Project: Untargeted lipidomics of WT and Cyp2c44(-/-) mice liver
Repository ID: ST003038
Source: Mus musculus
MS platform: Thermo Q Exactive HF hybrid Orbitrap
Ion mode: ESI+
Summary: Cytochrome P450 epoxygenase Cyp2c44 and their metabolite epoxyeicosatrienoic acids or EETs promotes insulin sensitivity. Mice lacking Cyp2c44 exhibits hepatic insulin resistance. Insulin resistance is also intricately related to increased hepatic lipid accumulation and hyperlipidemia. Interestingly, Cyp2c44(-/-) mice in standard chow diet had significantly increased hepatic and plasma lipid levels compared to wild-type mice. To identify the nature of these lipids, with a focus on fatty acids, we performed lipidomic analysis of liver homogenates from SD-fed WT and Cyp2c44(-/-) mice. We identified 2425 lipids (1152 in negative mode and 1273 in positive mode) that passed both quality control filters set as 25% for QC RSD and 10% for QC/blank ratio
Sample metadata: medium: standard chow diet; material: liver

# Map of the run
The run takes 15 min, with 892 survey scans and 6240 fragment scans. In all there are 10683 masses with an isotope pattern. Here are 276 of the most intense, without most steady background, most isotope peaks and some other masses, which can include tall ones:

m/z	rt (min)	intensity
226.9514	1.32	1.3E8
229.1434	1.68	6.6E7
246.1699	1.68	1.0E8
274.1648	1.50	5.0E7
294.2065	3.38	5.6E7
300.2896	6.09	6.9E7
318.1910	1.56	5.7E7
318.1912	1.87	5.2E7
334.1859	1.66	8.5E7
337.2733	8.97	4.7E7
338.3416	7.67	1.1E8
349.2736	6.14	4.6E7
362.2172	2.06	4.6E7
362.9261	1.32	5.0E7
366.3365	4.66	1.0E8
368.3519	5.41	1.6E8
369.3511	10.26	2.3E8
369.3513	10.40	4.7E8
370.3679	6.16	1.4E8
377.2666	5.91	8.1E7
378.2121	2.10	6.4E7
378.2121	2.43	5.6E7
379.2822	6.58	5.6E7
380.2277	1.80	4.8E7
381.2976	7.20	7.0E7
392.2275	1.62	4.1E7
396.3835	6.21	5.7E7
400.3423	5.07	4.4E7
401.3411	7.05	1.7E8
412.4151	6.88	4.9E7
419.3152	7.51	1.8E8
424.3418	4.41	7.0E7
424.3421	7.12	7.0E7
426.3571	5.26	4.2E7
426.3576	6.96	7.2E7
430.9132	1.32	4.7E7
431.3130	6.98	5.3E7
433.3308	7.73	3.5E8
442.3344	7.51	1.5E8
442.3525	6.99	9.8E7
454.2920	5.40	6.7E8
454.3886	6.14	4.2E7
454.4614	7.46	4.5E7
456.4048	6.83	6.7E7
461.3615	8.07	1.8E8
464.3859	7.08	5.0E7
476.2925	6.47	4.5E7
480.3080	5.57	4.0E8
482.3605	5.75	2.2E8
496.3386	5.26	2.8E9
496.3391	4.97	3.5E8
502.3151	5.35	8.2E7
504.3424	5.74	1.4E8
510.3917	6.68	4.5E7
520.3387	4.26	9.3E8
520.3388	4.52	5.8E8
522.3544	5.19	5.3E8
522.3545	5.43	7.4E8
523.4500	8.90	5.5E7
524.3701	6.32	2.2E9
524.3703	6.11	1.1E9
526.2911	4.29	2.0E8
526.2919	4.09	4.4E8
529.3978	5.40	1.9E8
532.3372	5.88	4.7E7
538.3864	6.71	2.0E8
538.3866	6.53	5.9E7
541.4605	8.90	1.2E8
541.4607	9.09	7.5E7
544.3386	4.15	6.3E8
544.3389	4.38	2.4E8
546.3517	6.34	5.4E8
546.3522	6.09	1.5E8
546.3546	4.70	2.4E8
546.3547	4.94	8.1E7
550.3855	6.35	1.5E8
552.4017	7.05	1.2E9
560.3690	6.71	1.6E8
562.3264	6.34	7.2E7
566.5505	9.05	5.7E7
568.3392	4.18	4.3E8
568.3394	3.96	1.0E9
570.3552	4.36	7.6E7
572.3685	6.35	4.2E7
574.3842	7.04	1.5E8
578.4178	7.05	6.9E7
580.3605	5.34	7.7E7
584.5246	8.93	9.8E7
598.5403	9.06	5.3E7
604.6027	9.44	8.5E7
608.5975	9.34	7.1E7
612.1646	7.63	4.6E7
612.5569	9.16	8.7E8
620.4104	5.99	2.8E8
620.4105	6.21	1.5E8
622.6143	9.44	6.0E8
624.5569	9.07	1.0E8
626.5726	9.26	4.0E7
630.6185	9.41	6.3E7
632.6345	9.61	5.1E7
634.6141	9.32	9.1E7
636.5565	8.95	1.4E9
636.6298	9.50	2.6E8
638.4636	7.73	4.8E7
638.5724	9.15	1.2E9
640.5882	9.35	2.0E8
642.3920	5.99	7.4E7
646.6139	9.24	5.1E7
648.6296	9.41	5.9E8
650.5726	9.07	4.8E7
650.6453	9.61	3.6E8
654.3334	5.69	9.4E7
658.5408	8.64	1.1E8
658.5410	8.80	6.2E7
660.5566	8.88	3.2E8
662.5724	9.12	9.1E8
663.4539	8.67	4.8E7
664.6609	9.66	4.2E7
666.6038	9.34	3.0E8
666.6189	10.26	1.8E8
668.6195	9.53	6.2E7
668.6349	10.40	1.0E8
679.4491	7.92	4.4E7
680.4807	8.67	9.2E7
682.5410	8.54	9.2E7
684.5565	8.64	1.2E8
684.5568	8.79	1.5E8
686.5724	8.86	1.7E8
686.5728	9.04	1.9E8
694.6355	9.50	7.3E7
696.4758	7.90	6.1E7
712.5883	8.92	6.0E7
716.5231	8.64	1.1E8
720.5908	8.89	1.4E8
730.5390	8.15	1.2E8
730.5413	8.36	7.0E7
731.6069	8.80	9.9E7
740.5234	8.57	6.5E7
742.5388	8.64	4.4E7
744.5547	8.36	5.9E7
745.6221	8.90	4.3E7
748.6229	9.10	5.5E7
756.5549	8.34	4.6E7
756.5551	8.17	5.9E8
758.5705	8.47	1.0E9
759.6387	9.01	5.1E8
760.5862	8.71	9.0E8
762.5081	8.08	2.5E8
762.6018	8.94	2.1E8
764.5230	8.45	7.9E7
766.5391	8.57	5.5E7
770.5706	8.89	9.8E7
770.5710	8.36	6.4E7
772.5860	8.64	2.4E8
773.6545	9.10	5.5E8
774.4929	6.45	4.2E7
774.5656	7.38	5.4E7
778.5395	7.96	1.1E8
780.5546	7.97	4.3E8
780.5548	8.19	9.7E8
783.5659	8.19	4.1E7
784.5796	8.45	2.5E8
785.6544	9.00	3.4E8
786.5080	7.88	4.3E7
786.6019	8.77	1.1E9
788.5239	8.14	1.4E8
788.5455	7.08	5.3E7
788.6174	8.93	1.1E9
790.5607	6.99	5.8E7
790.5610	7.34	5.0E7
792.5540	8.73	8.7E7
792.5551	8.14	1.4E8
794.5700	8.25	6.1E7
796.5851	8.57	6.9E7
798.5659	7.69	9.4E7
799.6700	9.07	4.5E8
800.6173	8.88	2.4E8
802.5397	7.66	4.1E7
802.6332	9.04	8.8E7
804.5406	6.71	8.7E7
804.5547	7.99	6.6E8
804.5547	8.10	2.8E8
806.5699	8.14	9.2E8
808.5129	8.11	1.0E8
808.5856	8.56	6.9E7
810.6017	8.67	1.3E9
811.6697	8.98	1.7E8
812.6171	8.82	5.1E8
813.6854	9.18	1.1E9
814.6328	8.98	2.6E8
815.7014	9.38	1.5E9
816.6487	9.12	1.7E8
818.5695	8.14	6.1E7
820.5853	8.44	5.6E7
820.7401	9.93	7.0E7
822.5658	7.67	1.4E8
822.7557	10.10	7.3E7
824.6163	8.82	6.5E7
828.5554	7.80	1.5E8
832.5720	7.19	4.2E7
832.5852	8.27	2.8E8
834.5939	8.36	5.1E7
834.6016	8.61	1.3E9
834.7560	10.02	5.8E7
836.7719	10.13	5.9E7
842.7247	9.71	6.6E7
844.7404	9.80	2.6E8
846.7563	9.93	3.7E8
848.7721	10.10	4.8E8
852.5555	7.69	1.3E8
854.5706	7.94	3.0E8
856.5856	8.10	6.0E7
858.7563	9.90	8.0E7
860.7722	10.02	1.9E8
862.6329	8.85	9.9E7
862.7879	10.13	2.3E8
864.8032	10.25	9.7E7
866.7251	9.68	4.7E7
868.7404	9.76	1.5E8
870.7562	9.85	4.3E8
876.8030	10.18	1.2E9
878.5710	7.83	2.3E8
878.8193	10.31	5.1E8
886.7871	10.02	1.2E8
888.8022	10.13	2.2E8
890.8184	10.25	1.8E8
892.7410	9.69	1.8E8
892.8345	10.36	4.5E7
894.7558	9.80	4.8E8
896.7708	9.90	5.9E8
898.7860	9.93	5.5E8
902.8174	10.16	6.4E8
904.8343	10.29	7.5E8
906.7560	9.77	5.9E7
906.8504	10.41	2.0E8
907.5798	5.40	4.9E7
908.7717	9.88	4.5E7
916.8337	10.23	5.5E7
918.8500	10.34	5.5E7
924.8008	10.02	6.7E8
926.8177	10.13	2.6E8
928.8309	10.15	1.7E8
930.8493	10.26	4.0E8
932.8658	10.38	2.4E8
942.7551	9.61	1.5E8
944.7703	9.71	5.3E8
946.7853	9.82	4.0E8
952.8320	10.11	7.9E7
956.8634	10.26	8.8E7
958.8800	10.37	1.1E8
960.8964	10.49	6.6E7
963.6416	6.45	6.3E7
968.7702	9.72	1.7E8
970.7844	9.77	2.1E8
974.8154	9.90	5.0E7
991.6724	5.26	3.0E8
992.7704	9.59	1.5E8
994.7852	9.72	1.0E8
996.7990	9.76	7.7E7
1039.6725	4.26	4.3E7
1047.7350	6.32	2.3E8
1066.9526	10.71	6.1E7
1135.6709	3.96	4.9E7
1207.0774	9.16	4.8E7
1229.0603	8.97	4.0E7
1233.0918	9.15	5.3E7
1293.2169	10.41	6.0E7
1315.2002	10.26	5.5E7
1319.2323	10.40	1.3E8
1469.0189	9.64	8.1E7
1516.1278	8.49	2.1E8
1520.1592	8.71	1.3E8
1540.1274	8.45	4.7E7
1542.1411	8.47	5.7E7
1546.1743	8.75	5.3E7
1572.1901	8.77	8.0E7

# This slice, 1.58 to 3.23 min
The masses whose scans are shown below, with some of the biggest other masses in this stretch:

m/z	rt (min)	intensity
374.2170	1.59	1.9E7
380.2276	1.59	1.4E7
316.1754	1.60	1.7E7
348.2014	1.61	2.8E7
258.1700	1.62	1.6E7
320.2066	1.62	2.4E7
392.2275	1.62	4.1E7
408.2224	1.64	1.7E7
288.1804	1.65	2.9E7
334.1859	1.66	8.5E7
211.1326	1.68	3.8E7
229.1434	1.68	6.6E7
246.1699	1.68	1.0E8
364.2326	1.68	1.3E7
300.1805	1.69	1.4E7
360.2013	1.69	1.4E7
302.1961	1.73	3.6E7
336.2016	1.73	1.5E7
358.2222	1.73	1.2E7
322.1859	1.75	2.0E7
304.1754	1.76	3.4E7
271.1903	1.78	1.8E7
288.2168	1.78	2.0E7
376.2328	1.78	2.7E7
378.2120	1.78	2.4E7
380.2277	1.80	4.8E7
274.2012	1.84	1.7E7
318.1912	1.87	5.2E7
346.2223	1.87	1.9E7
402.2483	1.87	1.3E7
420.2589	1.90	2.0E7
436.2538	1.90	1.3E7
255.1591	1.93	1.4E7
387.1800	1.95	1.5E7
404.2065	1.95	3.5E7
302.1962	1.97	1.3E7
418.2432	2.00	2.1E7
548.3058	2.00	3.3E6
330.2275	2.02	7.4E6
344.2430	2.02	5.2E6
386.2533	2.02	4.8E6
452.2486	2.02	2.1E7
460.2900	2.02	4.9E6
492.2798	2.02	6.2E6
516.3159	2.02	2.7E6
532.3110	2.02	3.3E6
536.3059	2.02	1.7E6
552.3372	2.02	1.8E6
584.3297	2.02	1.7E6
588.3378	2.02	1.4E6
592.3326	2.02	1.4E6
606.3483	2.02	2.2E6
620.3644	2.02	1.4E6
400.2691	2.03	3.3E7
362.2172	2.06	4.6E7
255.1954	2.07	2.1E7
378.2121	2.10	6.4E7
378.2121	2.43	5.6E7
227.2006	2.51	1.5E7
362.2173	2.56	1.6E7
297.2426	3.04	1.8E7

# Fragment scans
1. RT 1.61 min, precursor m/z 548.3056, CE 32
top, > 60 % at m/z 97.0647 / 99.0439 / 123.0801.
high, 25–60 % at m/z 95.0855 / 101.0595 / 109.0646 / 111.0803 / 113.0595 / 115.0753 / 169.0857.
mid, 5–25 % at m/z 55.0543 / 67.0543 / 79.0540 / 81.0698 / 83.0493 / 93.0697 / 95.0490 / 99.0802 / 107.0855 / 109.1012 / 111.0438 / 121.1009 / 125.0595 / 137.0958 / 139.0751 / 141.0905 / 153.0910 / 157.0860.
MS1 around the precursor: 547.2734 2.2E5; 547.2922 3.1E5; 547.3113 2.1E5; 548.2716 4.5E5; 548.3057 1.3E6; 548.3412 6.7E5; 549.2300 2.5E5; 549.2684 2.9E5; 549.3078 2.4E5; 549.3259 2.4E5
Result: Low-mass fragments fit 157.0860 C8H13O3+, 109.1012 C8H13+, 107.0855 C8H11+, 95.0855 C7H11+, 81.0698 C6H9+. Formula: undetermined. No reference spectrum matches.

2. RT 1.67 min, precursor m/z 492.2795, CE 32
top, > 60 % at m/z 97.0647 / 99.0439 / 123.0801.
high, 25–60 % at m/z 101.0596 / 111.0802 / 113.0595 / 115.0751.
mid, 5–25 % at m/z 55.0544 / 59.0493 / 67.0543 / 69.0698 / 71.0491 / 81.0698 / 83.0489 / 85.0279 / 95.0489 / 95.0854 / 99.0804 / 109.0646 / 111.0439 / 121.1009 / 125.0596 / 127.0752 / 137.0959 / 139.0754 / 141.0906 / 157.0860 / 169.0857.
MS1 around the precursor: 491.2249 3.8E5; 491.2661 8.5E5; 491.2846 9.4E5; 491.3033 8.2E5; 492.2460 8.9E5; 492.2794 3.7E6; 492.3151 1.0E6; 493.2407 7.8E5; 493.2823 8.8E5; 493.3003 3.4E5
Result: Low-mass fragments fit 157.0860 C8H13O3+, 95.0854 C7H11+, 69.0698 C5H9+, 59.0493 C3H7O+, 55.0544 C4H7+. Ranked ion formulas (unconfirmed): C23H42NO10+ 0.45; C27H42NO5S+ 0.24. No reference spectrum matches. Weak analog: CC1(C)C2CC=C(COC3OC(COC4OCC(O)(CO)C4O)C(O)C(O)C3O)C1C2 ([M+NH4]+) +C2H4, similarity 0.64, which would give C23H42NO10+.

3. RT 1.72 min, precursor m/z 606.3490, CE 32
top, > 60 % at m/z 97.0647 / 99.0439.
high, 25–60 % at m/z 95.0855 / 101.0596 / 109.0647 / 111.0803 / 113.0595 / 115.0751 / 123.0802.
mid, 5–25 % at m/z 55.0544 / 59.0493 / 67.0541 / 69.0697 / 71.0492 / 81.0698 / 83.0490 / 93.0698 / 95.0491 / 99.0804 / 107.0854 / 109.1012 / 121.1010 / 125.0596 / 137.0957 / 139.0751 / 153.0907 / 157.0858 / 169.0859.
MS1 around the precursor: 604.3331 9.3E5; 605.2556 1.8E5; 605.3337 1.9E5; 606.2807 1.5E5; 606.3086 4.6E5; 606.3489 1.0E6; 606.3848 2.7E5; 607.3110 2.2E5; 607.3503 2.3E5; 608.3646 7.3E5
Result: Ion formula probably C29H52NO12+.

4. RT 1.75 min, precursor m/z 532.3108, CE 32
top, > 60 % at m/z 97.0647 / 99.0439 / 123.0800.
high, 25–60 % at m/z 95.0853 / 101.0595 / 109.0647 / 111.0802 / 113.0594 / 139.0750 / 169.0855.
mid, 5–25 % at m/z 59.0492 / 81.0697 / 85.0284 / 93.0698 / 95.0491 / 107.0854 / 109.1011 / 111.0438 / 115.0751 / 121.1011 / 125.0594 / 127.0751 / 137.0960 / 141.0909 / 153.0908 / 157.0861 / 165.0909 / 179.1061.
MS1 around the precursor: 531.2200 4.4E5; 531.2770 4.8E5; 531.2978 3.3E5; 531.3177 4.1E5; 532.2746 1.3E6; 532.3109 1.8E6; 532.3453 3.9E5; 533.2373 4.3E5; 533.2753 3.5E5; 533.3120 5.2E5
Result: Ranked ion formulas (unconfirmed): C26H46NO10+ 0.52. Assuming C26H46NO10+: fragments: 99.0439 C5H7O2+, 97.0647 C6H9O+. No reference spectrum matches. The spectrum may be mixed.

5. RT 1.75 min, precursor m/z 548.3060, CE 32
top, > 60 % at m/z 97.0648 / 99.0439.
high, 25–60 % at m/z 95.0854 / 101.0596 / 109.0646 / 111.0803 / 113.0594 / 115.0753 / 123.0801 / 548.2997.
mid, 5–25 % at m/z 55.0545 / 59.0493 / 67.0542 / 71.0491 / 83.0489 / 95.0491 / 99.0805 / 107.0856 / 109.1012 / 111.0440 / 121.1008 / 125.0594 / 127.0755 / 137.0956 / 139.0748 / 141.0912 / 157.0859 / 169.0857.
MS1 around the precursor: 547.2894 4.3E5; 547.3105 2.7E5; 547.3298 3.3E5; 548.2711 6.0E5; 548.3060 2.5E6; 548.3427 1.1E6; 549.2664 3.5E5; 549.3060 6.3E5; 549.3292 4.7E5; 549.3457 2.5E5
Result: Low-mass fragments fit 157.0859 C8H13O3+, 109.1012 C8H13+, 107.0856 C8H11+, 95.0854 C7H11+, 67.0542 C5H7+. Ranked ion formulas (unconfirmed): C26H46NO11+ 0.45. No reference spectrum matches.

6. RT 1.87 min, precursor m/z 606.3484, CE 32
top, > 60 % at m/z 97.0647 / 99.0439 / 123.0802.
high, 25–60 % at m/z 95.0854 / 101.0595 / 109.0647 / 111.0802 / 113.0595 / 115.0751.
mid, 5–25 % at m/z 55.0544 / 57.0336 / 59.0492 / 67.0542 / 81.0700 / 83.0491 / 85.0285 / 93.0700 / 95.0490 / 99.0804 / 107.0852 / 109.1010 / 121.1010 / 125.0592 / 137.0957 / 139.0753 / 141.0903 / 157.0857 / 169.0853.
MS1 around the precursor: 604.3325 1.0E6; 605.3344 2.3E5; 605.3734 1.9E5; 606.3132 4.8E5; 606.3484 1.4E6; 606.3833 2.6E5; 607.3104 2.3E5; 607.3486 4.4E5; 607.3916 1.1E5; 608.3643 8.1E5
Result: Fragments: 113.0595 C6H9O2+, 99.0439 C5H7O2+, 97.0647 C6H9O+, 95.0854 C7H11+. Ion formula probably C29H52NO12+.

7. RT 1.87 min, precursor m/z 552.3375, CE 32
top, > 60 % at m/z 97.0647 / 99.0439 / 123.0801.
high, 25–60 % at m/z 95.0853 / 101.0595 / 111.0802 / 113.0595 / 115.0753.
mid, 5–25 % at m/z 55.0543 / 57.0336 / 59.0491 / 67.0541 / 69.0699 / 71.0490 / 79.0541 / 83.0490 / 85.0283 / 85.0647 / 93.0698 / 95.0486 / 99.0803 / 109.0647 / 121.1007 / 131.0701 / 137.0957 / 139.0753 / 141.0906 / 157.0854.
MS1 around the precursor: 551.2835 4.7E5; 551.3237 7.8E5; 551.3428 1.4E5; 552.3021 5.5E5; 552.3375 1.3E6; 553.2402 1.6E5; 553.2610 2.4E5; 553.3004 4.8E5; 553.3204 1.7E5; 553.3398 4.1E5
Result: Low-mass fragments fit 95.0853 C7H11+, 69.0699 C5H9+, 67.0541 C5H7+, 59.0491 C3H7O+, 55.0543 C4H7+. Ranked ion formulas (unconfirmed): C26H50NO11+ 0.56. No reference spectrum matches.

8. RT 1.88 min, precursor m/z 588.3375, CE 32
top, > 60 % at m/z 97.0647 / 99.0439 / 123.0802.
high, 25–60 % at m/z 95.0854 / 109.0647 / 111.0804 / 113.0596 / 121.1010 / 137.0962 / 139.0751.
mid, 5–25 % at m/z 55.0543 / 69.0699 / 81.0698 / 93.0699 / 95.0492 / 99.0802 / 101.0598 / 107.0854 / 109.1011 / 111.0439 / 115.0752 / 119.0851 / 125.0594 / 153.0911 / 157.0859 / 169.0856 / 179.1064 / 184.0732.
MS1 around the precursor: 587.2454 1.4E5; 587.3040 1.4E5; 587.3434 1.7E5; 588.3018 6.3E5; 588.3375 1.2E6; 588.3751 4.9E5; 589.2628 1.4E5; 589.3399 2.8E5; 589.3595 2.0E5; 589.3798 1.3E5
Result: Low-mass fragments fit 137.0962 C9H13O+, 109.1011 C8H13+, 95.0854 C7H11+, 93.0699 C7H9+, 81.0698 C6H9+. Formula: undetermined. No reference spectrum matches.

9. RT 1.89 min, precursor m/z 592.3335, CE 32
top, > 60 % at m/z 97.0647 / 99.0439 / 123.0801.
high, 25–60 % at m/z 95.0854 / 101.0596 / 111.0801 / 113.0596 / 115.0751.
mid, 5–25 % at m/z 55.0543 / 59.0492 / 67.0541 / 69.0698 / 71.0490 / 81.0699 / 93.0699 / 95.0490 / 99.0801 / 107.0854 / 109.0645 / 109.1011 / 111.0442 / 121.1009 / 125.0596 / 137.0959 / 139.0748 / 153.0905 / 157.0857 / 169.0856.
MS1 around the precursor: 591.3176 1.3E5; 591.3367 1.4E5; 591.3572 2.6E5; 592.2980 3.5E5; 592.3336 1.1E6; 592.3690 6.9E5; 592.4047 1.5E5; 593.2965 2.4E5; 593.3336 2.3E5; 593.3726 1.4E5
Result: Low-mass fragments fit 109.1011 C8H13+, 95.0854 C7H11+, 93.0699 C7H9+, 81.0699 C6H9+, 67.0541 C5H7+. Ranked ion formulas (unconfirmed): C28H50NO12+ 0.50. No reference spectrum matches. The spectrum may be mixed.

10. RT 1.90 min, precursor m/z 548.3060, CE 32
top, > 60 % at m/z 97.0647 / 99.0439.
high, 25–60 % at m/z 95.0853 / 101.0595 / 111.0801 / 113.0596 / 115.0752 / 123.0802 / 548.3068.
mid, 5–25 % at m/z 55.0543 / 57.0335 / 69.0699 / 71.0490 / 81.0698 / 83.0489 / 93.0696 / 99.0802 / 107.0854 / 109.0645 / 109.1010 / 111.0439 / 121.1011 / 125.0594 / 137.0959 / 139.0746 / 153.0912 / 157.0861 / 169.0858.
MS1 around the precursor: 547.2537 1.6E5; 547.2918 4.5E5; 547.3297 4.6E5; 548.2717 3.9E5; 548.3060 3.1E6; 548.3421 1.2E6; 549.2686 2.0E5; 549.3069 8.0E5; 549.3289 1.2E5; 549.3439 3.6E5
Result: Low-mass fragments fit 157.0861 C8H13O3+, 109.1010 C8H13+, 95.0853 C7H11+, 57.0335 C3H5O+, 55.0543 C4H7+. Ranked ion formulas (unconfirmed): C26H46NO11+ 0.45. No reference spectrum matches.

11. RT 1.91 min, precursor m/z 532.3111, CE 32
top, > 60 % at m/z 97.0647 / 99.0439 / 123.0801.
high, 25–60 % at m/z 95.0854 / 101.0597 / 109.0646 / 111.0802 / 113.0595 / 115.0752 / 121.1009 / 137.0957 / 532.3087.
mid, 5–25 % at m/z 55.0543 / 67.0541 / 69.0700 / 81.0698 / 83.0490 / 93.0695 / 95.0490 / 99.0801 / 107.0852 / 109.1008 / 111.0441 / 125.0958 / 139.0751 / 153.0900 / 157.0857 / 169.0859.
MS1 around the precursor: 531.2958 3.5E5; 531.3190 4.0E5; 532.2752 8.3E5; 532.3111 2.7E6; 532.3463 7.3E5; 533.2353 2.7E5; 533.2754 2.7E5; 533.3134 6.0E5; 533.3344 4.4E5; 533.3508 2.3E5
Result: Low-mass fragments fit 111.0441 C6H7O2+, 109.1008 C8H13+, 107.0852 C8H11+, 95.0854 C7H11+, 93.0695 C7H9+. Ranked ion formulas (unconfirmed): C26H46NO10+ 0.55. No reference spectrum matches. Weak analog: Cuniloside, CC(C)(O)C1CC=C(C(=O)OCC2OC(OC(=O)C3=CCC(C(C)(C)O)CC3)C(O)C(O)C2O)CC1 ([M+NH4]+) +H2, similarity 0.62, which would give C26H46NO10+.

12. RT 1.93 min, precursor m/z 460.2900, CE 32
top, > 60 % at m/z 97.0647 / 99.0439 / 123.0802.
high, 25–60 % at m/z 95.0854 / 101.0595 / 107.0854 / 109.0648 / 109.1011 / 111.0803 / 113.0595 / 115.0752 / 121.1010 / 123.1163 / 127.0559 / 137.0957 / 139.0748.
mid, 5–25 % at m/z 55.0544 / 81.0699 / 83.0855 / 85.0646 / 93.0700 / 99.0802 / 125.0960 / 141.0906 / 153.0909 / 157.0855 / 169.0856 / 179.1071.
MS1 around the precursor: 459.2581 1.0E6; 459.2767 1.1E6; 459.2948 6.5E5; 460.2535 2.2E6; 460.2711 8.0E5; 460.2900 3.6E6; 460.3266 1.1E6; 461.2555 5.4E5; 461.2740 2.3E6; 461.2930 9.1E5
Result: Peaks explained: 113.0595 C6H9O2+, 99.0439 C5H7O2+, 97.0647 C6H9O+. Ion C23H42NO8+, likely [M+NH4]+ of C23H38O8; structure open. The spectrum may be mixed.

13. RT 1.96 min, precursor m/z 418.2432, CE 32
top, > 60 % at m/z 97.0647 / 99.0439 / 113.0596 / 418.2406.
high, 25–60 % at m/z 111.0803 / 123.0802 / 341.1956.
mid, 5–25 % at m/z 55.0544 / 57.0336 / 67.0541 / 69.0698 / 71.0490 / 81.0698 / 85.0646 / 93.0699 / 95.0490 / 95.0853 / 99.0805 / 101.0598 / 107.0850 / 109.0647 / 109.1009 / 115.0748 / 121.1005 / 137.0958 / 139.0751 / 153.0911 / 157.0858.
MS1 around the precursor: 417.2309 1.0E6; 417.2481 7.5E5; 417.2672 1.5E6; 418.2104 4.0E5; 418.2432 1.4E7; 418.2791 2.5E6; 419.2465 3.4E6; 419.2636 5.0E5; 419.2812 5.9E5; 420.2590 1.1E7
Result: Ion formula probably C20H36NO8+.

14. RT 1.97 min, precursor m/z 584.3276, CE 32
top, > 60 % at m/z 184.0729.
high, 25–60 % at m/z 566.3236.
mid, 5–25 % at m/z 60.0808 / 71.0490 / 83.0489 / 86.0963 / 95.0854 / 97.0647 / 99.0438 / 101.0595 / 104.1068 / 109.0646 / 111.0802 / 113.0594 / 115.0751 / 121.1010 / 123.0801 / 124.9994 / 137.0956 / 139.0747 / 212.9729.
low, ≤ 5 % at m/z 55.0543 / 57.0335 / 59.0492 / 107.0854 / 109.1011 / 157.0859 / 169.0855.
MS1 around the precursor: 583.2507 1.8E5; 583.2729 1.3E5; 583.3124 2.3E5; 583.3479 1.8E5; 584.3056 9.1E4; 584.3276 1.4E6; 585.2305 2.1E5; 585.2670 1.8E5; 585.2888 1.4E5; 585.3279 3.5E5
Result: Low-mass fragments fit 104.1068 C5H14NO+, 95.0854 C7H11+, 86.0963 C5H12N+, 60.0808 C3H10N+. Formula: undetermined. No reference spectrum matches.

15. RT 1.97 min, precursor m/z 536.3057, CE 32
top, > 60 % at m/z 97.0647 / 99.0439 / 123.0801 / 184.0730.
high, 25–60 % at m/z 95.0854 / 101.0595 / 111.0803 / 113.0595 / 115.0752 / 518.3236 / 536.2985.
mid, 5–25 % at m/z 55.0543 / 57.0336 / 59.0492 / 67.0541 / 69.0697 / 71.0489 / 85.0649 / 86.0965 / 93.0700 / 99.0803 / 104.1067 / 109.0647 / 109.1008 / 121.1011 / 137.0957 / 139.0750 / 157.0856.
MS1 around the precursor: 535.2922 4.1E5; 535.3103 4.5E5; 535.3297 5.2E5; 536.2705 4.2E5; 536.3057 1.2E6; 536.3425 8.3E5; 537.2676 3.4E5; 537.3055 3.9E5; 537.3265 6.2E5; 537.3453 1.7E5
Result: Low-mass fragments fit 104.1067 C5H14NO+, 95.0854 C7H11+, 86.0965 C5H12N+, 69.0697 C5H9+, 59.0492 C3H7O+. Often a marker: 104.1067 (choline); isomers are possible. Formula: undetermined. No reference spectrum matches. The spectrum may be mixed.

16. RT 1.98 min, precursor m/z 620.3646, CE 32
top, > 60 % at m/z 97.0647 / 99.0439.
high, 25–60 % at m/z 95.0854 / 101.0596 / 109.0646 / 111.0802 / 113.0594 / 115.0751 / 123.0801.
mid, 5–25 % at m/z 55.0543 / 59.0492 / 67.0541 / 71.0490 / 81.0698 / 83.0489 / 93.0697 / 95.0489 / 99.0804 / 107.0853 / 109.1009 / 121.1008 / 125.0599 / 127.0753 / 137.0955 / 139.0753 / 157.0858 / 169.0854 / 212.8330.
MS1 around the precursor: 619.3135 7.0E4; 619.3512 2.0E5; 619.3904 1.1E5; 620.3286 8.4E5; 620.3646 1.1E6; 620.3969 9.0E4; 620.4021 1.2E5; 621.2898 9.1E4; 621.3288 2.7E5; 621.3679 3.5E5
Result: Assigned product ions: 99.0439 C5H7O2+, 97.0647 C6H9O+. Ion formula probably C30H54NO12+.

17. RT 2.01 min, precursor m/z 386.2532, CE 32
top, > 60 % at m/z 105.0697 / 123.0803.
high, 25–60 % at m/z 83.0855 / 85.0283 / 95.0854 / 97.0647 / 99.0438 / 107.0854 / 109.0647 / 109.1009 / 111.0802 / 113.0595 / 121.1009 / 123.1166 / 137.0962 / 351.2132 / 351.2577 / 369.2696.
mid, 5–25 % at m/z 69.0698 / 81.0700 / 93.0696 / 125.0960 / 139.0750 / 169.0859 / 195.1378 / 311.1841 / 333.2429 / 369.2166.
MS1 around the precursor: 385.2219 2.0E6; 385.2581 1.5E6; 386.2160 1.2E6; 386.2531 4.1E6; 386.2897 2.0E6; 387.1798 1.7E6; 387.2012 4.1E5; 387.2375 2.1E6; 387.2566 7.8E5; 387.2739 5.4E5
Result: Ion formula probably C20H36NO6+.

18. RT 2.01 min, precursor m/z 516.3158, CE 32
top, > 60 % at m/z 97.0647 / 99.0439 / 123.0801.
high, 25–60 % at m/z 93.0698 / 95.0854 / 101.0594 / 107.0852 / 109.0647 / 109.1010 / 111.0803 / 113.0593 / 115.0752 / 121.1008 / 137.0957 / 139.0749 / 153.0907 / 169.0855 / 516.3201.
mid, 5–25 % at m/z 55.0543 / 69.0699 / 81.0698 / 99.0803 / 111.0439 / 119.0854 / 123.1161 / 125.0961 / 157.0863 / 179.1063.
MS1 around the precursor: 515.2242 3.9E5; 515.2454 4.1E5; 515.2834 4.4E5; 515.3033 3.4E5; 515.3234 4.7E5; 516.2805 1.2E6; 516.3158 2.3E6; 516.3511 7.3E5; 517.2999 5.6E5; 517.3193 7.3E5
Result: Ion formula probably C26H46NO9+.
Structure candidates for C26H42O9 [M+NH4]+, most likely first:
- Pseudomonic acid D, CC(=CC(=O)OCCCCC=CCCC(=O)O)CC1OCC(CC2OC2C(C)C(C)O)C(O)C1O 38%
- something else 62%

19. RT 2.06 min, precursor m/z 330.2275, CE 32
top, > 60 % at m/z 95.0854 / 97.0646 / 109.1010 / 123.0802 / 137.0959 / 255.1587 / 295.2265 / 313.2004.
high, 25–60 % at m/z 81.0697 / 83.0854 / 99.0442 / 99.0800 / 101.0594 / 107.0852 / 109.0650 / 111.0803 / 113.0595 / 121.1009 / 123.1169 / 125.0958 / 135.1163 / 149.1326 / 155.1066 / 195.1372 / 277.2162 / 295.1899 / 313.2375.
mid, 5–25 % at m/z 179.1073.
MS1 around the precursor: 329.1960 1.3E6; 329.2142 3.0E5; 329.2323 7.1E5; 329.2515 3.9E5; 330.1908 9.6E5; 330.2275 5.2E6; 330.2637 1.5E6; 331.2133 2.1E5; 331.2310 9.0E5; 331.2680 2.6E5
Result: Ion C17H32NO5+, likely [M+NH4]+ of C17H28O5; structure open.

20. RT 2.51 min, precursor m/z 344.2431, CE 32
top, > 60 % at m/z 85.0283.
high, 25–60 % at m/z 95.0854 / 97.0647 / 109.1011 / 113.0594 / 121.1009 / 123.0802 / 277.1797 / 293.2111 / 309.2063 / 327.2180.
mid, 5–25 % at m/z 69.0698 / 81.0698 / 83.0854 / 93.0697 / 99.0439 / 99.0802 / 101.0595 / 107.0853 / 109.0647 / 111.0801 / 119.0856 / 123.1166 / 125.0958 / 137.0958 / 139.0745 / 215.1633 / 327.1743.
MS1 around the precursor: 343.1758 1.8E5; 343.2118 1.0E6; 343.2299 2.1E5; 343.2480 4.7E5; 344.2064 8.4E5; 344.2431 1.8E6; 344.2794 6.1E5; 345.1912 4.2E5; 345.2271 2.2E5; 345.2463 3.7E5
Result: Peaks explained: 113.0594 C6H9O2+, 97.0647 C6H9O+, 95.0854 C7H11+, 85.0283 C4H5O2+. Level 3: CAR 11:1;O | C18H33NO5 | [M+H]+.

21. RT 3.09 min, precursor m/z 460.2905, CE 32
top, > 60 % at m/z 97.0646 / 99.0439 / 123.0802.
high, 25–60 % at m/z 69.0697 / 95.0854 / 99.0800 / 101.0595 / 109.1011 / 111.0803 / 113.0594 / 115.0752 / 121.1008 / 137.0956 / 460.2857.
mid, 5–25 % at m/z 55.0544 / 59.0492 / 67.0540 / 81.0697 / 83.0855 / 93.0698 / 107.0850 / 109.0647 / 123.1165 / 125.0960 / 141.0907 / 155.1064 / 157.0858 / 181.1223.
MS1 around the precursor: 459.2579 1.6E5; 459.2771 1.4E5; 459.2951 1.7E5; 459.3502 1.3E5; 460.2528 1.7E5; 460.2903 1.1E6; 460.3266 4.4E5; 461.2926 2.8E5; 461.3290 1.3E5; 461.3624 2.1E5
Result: Ion C23H42NO8+, likely [M+NH4]+ of C23H38O8; structure open.

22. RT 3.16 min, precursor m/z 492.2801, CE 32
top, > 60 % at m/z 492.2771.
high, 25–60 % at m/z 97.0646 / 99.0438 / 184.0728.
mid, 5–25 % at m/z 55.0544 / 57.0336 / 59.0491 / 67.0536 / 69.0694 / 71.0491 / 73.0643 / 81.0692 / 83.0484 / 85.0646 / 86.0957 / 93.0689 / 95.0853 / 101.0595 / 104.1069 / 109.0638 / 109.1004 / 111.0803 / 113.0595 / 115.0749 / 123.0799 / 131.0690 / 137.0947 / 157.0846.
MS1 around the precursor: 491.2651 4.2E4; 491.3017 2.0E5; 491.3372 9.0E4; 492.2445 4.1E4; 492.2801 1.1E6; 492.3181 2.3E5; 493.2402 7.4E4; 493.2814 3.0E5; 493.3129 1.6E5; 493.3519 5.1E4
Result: Low-mass fragments fit 104.1069 C5H14NO+, 95.0853 C7H11+, 59.0491 C3H7O+, 57.0336 C3H5O+, 55.0544 C4H7+. Often a marker: 104.1069 (choline); isomers are possible. Ranked ion formulas (unconfirmed): C27H42NO5S+ 0.12. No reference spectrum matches.

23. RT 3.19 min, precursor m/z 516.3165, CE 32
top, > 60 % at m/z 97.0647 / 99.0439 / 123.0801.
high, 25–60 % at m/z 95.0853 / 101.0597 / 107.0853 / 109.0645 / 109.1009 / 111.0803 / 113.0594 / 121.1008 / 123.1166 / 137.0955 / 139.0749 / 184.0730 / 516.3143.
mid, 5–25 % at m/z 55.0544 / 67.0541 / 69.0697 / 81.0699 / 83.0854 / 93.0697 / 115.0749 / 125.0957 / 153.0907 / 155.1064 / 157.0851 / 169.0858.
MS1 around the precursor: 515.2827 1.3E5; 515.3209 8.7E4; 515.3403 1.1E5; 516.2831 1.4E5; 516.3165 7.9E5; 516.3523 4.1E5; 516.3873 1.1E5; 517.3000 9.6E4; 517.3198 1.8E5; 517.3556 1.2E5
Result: Ion formula probably C26H46NO9+.
Structure candidates for C26H42O9 [M+NH4]+, most likely first:
- Pseudomonic acid D, CC(=CC(=O)OCCCCC=CCCC(=O)O)CC1OCC(CC2OC2C(C)C(C)O)C(O)C1O 38%
- something else 62%

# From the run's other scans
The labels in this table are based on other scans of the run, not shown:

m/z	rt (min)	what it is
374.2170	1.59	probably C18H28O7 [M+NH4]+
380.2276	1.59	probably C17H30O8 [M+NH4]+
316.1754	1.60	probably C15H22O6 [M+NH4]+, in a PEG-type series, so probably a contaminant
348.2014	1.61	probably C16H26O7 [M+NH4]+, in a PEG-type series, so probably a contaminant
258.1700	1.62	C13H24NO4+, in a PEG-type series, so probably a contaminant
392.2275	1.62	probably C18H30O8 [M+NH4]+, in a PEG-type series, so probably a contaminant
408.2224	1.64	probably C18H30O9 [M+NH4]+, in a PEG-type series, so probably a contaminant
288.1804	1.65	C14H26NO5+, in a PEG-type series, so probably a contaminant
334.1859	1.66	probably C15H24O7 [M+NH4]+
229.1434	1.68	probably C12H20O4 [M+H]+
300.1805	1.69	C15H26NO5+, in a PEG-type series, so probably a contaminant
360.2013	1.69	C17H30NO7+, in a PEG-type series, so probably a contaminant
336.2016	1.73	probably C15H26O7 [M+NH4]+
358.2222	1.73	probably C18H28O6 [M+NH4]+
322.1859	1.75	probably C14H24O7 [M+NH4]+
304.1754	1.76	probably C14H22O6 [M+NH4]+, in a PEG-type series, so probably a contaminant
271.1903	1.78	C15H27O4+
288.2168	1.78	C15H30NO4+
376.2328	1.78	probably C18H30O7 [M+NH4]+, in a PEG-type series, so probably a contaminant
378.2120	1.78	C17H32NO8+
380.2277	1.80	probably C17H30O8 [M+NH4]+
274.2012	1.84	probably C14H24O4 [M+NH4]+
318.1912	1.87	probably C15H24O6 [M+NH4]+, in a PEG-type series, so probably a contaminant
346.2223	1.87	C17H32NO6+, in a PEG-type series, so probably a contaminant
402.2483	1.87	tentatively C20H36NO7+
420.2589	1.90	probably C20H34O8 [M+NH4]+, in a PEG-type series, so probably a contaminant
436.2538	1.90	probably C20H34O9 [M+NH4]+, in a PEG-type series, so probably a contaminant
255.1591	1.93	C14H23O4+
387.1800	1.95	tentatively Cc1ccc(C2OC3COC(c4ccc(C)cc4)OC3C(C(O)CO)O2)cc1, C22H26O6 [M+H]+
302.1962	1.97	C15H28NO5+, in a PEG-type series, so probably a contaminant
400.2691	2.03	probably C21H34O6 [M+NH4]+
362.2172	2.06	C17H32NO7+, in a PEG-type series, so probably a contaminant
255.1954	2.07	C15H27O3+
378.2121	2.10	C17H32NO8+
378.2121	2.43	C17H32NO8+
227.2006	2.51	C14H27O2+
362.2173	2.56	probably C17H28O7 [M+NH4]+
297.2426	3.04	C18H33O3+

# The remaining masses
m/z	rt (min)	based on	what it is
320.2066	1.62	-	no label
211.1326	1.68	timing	probably [M+H-H2O]+ of the molecule that gives 229.1434 (C12H20O4)
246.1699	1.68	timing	probably [M+NH4]+ of the molecule that gives 229.1434 (C12H20O4)
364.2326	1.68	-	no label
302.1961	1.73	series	likely a PEG-type polymer or detergent, in a series 44.026 Da apart in neutral mass
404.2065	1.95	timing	probably [M+NH4]+ of the molecule that gives 387.1800 (C22H26O6)
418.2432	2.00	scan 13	tentatively C20H36NO8+
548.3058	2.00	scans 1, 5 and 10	no label
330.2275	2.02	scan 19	probably C17H28O5 [M+NH4]+
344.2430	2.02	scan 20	CAR 11:1;O, C18H33NO5 [M+H]+
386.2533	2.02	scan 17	tentatively C20H36NO6+
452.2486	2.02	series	likely a PEG-type polymer or detergent, in a series 44.026 Da apart in neutral mass
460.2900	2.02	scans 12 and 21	probably C23H38O8 [M+NH4]+ (the spectrum may be mixed)
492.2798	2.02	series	likely a PEG-type polymer or detergent, in a series 44.026 Da apart in neutral mass
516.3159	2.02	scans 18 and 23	tentatively C26H46NO9+
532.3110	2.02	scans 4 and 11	no label
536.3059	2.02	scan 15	no label
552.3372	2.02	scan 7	no label
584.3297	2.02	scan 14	no label
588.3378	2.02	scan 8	no label
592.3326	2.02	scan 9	no label
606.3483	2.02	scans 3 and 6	tentatively C29H52NO12+
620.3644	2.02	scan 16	tentatively C30H54NO12+

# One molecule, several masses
- At 1.68 min, 3 masses probably come from one molecule, C12H20O4: 229.1434 [M+H]+, 246.1699 [M+NH4]+ and 211.1326 [M+H-H2O]+.
- At 1.95 min, 2 masses probably come from one molecule, tentatively Cc1ccc(C2OC3COC(c4ccc(C)cc4)OC3C(C(O)CO)O2)cc1 (C22H26O6): 387.1800 [M+H]+ and 404.2065 [M+NH4]+.